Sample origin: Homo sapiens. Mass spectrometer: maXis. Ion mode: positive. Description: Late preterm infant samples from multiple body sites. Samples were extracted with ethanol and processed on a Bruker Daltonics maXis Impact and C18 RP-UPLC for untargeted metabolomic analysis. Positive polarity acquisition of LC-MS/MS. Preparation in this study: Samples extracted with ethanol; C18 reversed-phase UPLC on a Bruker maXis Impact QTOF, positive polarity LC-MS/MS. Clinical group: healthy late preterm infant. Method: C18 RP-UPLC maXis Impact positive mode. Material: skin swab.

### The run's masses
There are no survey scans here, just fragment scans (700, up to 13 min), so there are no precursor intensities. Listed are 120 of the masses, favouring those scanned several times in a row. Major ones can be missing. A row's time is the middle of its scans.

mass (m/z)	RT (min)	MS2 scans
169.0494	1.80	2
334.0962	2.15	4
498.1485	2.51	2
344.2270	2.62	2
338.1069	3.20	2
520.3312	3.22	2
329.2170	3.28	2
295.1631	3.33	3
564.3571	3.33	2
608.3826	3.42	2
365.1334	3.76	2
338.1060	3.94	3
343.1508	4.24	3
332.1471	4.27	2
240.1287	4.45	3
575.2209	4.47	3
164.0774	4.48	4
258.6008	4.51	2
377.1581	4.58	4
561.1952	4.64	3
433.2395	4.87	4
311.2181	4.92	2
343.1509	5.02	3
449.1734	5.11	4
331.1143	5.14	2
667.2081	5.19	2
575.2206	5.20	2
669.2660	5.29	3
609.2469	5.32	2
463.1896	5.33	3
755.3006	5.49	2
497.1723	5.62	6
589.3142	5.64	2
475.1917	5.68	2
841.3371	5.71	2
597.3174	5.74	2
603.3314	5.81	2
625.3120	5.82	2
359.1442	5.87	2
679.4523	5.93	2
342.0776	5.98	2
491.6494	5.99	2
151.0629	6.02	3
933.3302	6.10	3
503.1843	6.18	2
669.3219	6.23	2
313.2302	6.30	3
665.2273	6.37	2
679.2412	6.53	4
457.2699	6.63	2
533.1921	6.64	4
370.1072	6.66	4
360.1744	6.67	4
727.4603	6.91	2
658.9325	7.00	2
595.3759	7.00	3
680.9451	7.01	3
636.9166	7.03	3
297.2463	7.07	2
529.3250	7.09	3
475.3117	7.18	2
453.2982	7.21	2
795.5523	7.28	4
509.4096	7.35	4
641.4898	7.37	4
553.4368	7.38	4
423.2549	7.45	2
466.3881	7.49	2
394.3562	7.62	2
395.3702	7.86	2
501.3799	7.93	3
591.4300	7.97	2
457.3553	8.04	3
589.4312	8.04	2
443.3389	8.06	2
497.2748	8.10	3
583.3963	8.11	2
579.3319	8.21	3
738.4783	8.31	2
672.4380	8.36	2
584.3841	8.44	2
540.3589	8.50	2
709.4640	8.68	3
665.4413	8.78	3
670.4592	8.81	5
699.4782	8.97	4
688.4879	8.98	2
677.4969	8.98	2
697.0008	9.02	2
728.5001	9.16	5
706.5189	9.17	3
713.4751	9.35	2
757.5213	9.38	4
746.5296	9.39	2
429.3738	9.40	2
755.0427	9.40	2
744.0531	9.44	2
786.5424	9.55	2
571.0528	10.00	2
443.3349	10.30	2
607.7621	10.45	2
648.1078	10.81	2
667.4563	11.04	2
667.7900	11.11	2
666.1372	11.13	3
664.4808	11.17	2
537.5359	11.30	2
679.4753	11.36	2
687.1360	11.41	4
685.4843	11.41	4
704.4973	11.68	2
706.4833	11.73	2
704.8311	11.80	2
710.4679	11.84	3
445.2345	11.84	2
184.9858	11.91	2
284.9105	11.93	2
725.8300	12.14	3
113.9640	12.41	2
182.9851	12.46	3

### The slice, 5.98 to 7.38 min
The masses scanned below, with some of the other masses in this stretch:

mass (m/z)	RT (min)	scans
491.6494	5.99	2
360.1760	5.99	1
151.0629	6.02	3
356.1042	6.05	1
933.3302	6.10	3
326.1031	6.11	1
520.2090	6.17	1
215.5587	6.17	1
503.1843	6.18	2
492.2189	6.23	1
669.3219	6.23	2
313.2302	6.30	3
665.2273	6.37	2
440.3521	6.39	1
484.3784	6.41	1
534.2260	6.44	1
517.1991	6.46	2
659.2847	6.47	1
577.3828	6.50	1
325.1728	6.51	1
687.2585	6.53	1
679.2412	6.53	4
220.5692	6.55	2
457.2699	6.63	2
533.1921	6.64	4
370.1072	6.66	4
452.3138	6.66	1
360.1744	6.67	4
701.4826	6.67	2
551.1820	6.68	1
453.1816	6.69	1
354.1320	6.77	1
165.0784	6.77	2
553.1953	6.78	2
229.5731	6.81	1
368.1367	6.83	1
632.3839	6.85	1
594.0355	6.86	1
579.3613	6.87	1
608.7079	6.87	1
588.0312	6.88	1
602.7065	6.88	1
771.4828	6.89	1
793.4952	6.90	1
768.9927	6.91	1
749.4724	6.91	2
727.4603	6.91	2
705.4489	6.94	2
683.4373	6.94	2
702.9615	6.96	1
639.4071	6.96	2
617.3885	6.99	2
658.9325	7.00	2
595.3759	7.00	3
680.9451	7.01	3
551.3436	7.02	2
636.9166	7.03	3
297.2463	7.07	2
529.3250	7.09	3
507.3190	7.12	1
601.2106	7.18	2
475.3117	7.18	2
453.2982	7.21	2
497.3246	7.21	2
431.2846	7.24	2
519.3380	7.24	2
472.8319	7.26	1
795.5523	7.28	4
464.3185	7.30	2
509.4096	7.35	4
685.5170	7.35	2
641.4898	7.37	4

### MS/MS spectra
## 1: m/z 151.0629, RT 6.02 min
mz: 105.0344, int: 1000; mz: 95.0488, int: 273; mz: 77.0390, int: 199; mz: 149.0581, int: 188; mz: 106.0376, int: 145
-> The ion is C6H7N4O+. This scan alone may not settle the call. Much of the strong signal is not assigned to this ion.

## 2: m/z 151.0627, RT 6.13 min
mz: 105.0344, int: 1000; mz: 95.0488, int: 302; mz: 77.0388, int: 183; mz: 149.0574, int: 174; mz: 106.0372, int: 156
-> The ion is C6H7N4O+. This scan alone may not settle the call. Much of the strong signal is not assigned to this ion.

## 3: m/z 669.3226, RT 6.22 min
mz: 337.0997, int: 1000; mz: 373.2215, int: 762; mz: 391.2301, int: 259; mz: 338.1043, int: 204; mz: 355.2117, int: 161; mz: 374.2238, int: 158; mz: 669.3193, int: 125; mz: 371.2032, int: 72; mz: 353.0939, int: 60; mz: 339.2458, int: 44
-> Candidate ion formulas, none certain: C37H50O9P+ 0.25.

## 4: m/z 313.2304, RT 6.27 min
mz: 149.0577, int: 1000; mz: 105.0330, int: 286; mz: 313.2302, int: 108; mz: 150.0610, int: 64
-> Ion formula probably C18H31O4+. The selected precursor is its M+2 isotope peak.

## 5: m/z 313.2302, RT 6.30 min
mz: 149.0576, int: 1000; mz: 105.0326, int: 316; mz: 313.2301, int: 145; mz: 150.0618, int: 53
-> Ion formula probably C18H31O4+. The selected precursor is its M+2 isotope peak.

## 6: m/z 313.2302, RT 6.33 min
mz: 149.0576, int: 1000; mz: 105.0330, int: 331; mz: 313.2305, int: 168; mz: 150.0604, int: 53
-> Ion formula probably C18H31O4+. The selected precursor is its M+2 isotope peak.

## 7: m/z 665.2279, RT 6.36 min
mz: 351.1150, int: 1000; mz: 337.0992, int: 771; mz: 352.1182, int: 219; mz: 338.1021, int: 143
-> Candidate ion formulas, none certain: C28H41O18+ 0.35.

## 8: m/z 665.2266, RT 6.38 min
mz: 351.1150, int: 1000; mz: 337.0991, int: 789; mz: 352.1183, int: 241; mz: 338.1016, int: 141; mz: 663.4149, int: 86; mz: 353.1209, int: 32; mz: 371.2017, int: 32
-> Candidate ion formulas, none certain: C35H37O13+ 0.10.

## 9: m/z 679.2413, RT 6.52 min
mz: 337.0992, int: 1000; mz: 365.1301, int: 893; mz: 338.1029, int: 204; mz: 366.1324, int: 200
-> Candidate ion formulas, none certain: C29H43O18+ 0.14; C36H39O13+ 0.10.

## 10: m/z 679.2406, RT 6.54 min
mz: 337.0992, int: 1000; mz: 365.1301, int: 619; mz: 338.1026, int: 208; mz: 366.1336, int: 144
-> Candidate ion formulas, none certain: C36H39O13+ 0.16; C29H43O18+ 0.15.

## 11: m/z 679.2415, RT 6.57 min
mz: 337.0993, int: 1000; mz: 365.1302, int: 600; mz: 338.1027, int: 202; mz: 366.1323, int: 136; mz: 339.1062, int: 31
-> Candidate ion formulas, none certain: C29H43O18+ 0.18; C36H39O13+ 0.09.

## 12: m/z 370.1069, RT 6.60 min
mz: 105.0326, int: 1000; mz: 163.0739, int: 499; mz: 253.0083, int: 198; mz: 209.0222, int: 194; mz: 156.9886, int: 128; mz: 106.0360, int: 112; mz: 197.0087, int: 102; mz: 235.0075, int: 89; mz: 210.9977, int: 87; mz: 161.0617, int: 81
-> Candidate ion formulas, none certain: C15H20N3O6S+ 0.36.

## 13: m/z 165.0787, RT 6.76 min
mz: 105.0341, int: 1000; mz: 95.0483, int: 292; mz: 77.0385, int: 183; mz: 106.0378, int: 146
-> Candidate ion formulas, none certain: C7H9N4O+ 0.26.

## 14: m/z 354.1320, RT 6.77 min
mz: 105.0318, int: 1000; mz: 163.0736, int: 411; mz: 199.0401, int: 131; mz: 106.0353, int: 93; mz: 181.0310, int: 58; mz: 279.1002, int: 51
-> Ion formula probably C18H21NNaO5+. This ion alone may not settle the call.
Peaks:
163.0736: C8H12NaO2+
199.0401: C12H7O3+
279.1002: C16H16NaO3+ (loss of C2H5NO2)

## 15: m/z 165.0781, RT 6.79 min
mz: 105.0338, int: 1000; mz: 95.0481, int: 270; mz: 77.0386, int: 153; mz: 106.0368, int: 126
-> Candidate ion formulas, none certain: C7H9N4O+ 0.65. The first would be C7H8N4O as [M+H]+.

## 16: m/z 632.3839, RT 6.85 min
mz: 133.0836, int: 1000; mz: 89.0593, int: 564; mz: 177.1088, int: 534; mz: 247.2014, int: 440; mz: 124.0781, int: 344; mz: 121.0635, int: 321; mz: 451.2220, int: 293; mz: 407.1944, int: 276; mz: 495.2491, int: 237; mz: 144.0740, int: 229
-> Low-mass fragments fit 89.0593 C4H9O2+. Often a marker: 89.0593 (polyethylene glycol unit); isomers are possible.

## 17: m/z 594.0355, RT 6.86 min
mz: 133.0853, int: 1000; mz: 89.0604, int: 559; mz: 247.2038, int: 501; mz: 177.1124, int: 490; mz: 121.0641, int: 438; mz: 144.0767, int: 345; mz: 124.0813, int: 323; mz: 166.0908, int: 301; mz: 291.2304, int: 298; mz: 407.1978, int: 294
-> Low-mass fragments fit 89.0604 C4H9O2+. Often a marker: 89.0604 (polyethylene glycol unit); isomers are possible.

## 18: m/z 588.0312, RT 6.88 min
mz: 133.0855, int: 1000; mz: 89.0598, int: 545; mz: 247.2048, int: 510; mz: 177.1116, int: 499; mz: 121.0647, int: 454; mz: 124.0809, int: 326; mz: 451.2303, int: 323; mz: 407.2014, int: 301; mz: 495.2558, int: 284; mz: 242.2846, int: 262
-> Low-mass fragments fit 89.0598 C4H9O2+. Often a marker: 89.0598 (polyethylene glycol unit); isomers are possible.

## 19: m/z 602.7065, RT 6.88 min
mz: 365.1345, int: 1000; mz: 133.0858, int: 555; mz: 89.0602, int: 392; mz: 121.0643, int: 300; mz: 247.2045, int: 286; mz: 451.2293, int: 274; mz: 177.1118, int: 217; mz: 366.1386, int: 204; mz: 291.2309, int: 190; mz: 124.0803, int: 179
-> Low-mass fragments fit 89.0602 C4H9O2+. Often a marker: 89.0602 (polyethylene glycol unit); isomers are possible.

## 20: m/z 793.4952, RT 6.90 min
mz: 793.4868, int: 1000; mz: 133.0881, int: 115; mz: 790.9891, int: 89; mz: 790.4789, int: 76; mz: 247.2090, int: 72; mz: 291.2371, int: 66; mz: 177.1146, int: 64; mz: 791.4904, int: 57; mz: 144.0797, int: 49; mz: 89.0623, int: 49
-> No annotation.

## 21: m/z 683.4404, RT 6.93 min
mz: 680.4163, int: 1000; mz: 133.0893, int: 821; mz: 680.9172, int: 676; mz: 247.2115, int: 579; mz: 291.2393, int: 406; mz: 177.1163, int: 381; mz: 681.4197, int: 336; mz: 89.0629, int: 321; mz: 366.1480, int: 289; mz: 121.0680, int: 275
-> Ion formula probably C35H64NaO11+. This scan alone may not settle the call.

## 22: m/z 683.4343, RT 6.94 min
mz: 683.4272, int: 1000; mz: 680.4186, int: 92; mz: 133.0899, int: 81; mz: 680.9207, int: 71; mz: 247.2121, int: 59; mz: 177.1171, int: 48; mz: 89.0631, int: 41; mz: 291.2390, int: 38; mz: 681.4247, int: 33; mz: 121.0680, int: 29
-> Ion formula probably C35H64NaO11+. This scan alone may not settle the call.

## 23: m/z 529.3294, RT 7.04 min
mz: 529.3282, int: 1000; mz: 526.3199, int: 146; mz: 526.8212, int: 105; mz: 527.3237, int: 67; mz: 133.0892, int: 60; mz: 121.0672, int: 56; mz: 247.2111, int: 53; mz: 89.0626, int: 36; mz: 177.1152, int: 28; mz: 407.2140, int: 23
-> Ion formula probably C26H51NaO7P+. This ion alone may not settle the call.

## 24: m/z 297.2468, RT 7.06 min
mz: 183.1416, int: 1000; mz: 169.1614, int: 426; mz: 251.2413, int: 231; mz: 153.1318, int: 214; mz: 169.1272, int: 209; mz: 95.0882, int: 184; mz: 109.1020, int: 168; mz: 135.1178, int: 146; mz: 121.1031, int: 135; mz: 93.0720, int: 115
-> Precursor loses CH2O2 to 251.2413. Low-mass fragments fit 135.1178 C10H15+, 121.1031 C9H13+, 109.1020 C8H13+.

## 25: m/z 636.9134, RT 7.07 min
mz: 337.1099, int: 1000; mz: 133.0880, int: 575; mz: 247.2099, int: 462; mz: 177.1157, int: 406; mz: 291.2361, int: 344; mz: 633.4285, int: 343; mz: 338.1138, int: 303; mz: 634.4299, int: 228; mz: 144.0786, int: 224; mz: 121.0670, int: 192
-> No annotation.

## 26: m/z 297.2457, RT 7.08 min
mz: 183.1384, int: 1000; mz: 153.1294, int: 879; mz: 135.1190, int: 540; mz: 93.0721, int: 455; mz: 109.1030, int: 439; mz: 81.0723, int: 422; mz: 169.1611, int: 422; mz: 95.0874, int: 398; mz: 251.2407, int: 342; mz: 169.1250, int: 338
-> The ion is C18H33O3+. This scan alone may not settle the call.
Peaks:
95.0874: C7H11+
109.1030: C8H13+
135.1190: C10H15+
153.1294: C10H17O+
183.1384: C11H19O2+

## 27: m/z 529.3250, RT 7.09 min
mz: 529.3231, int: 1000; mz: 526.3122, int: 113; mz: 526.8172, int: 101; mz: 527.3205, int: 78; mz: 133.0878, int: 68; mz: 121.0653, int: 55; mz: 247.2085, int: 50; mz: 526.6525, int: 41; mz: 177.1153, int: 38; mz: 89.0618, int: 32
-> The ion is C26H51NaO7P+. This ion alone may not settle the call.

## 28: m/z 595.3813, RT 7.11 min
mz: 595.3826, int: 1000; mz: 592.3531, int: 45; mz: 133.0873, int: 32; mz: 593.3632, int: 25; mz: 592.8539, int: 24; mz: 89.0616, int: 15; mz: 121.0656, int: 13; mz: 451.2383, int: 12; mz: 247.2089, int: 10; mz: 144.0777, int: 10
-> Ion formula probably C31H56NaO9+.

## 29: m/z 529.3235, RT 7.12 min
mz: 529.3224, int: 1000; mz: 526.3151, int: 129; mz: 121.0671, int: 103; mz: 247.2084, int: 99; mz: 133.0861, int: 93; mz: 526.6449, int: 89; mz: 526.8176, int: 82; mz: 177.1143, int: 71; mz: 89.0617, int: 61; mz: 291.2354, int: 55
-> The ion is C26H51NaO7P+. This ion alone may not settle the call.

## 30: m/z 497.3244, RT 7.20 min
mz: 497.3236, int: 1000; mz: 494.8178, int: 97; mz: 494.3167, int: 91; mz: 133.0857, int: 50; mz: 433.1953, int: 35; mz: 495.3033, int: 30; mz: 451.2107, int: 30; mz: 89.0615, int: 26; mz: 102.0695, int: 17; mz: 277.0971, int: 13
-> Low-mass fragments fit 89.0615 C4H9O2+. Often a marker: 89.0615 (polyethylene glycol unit); isomers are possible.

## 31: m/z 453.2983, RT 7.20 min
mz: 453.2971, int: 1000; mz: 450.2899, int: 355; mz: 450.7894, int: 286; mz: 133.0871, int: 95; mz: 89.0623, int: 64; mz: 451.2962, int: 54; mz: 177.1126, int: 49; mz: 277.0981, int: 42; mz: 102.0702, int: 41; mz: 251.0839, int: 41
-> Ion formula probably C27H42NaO4+. This ion alone may not settle the call.

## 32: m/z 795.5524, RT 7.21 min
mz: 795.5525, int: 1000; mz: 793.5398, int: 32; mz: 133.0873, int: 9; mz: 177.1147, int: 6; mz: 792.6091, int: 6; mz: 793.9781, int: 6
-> Ion formula probably C39H80NaO14+. This ion alone may not settle the call.

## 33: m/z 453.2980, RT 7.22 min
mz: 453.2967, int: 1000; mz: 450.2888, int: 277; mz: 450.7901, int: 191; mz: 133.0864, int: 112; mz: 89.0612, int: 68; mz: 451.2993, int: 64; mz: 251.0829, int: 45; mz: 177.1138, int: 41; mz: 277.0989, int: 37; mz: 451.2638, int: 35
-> Ion formula probably C27H42NaO4+. This ion alone may not settle the call.

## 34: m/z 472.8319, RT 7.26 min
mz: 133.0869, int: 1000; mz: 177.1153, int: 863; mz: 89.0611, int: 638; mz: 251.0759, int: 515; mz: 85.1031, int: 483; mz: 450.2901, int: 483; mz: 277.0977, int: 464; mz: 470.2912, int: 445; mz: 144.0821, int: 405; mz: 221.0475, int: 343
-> Low-mass fragments fit 89.0611 C4H9O2+, 85.1031 C6H13+. Often a marker: 89.0611 (polyethylene glycol unit); isomers are possible.

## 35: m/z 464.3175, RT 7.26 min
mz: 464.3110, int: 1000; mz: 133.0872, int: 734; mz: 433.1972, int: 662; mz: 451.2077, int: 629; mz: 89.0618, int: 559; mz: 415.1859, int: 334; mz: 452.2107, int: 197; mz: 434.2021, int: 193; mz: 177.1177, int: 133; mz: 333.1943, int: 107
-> No annotation.

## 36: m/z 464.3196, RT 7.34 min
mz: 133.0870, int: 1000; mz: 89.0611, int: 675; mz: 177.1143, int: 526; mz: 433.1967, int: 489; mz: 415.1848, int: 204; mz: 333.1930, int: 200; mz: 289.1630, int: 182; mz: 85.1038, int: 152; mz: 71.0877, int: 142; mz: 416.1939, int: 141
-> Low-mass fragments fit 89.0611 C4H9O2+. Often a marker: 89.0611 (polyethylene glycol unit); isomers are possible. Candidate ion formulas, none certain: C23H46NO8+ 0.09.

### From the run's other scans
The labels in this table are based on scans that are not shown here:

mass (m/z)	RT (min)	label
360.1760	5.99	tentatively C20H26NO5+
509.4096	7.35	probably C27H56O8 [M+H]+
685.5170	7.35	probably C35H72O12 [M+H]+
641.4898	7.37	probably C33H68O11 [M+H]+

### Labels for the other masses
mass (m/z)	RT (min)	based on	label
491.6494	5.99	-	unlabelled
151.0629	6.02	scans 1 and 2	probably C6H7N4O+ (the spectrum may be mixed)
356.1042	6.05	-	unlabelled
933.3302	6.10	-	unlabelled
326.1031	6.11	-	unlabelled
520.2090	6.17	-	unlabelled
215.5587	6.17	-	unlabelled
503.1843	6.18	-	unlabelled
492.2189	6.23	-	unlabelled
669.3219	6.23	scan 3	unlabelled
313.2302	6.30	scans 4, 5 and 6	perhaps an isotope peak of C18H31O4+
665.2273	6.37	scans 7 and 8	unlabelled
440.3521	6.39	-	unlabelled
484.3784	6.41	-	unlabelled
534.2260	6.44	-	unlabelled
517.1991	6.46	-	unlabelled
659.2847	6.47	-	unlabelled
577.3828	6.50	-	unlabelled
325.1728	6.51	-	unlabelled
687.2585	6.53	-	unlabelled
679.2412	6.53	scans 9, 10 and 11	unlabelled
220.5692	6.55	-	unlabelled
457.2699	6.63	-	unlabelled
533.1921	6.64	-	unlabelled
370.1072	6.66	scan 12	unlabelled
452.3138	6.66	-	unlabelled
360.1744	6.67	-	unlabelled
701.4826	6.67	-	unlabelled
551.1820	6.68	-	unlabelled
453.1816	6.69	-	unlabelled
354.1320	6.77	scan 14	tentatively C18H21NNaO5+
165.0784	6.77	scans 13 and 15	unlabelled
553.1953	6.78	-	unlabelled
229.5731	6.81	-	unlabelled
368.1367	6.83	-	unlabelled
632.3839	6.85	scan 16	unlabelled
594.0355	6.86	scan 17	unlabelled
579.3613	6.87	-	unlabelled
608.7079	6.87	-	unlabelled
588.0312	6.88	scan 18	unlabelled
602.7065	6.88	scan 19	unlabelled
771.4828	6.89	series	likely a PEG-type polymer or detergent, in a series 44.026 Da apart in neutral mass
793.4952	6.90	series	likely a PEG-type polymer or detergent, in a series 44.026 Da apart in neutral mass
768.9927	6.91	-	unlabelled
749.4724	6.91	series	likely a PEG-type polymer or detergent, in a series 44.026 Da apart in neutral mass
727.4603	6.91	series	likely a PEG-type polymer or detergent, in a series 44.026 Da apart in neutral mass
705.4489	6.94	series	likely a PEG-type polymer or detergent, in a series 44.026 Da apart in neutral mass
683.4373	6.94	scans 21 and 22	tentatively C35H64NaO11+, in a PEG-type series, so probably a contaminant
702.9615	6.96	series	likely a PEG-type polymer or detergent, in a series 44.026 Da apart in neutral mass
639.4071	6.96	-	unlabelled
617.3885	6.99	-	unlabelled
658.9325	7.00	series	likely a PEG-type polymer or detergent, in a series 44.026 Da apart in neutral mass
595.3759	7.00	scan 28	tentatively C31H56NaO9+
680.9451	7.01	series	likely a PEG-type polymer or detergent, in a series 44.026 Da apart in neutral mass
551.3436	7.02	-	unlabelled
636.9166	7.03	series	likely a PEG-type polymer or detergent, in a series 44.026 Da apart in neutral mass
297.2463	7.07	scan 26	probably C18H33O3+
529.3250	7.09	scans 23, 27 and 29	tentatively C26H51NaO7P+
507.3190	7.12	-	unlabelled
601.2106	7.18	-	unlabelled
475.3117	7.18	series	likely a PEG-type polymer or detergent, in a series 44.026 Da apart in neutral mass
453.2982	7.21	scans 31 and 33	tentatively C27H42NaO4+, in a PEG-type series, so probably a contaminant
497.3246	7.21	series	likely a PEG-type polymer or detergent, in a series 44.026 Da apart in neutral mass
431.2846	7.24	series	likely a PEG-type polymer or detergent, in a series 44.026 Da apart in neutral mass
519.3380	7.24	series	likely a PEG-type polymer or detergent, in a series 44.026 Da apart in neutral mass
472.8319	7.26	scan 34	unlabelled
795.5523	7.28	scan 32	tentatively C39H80NaO14+
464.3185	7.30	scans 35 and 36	unlabelled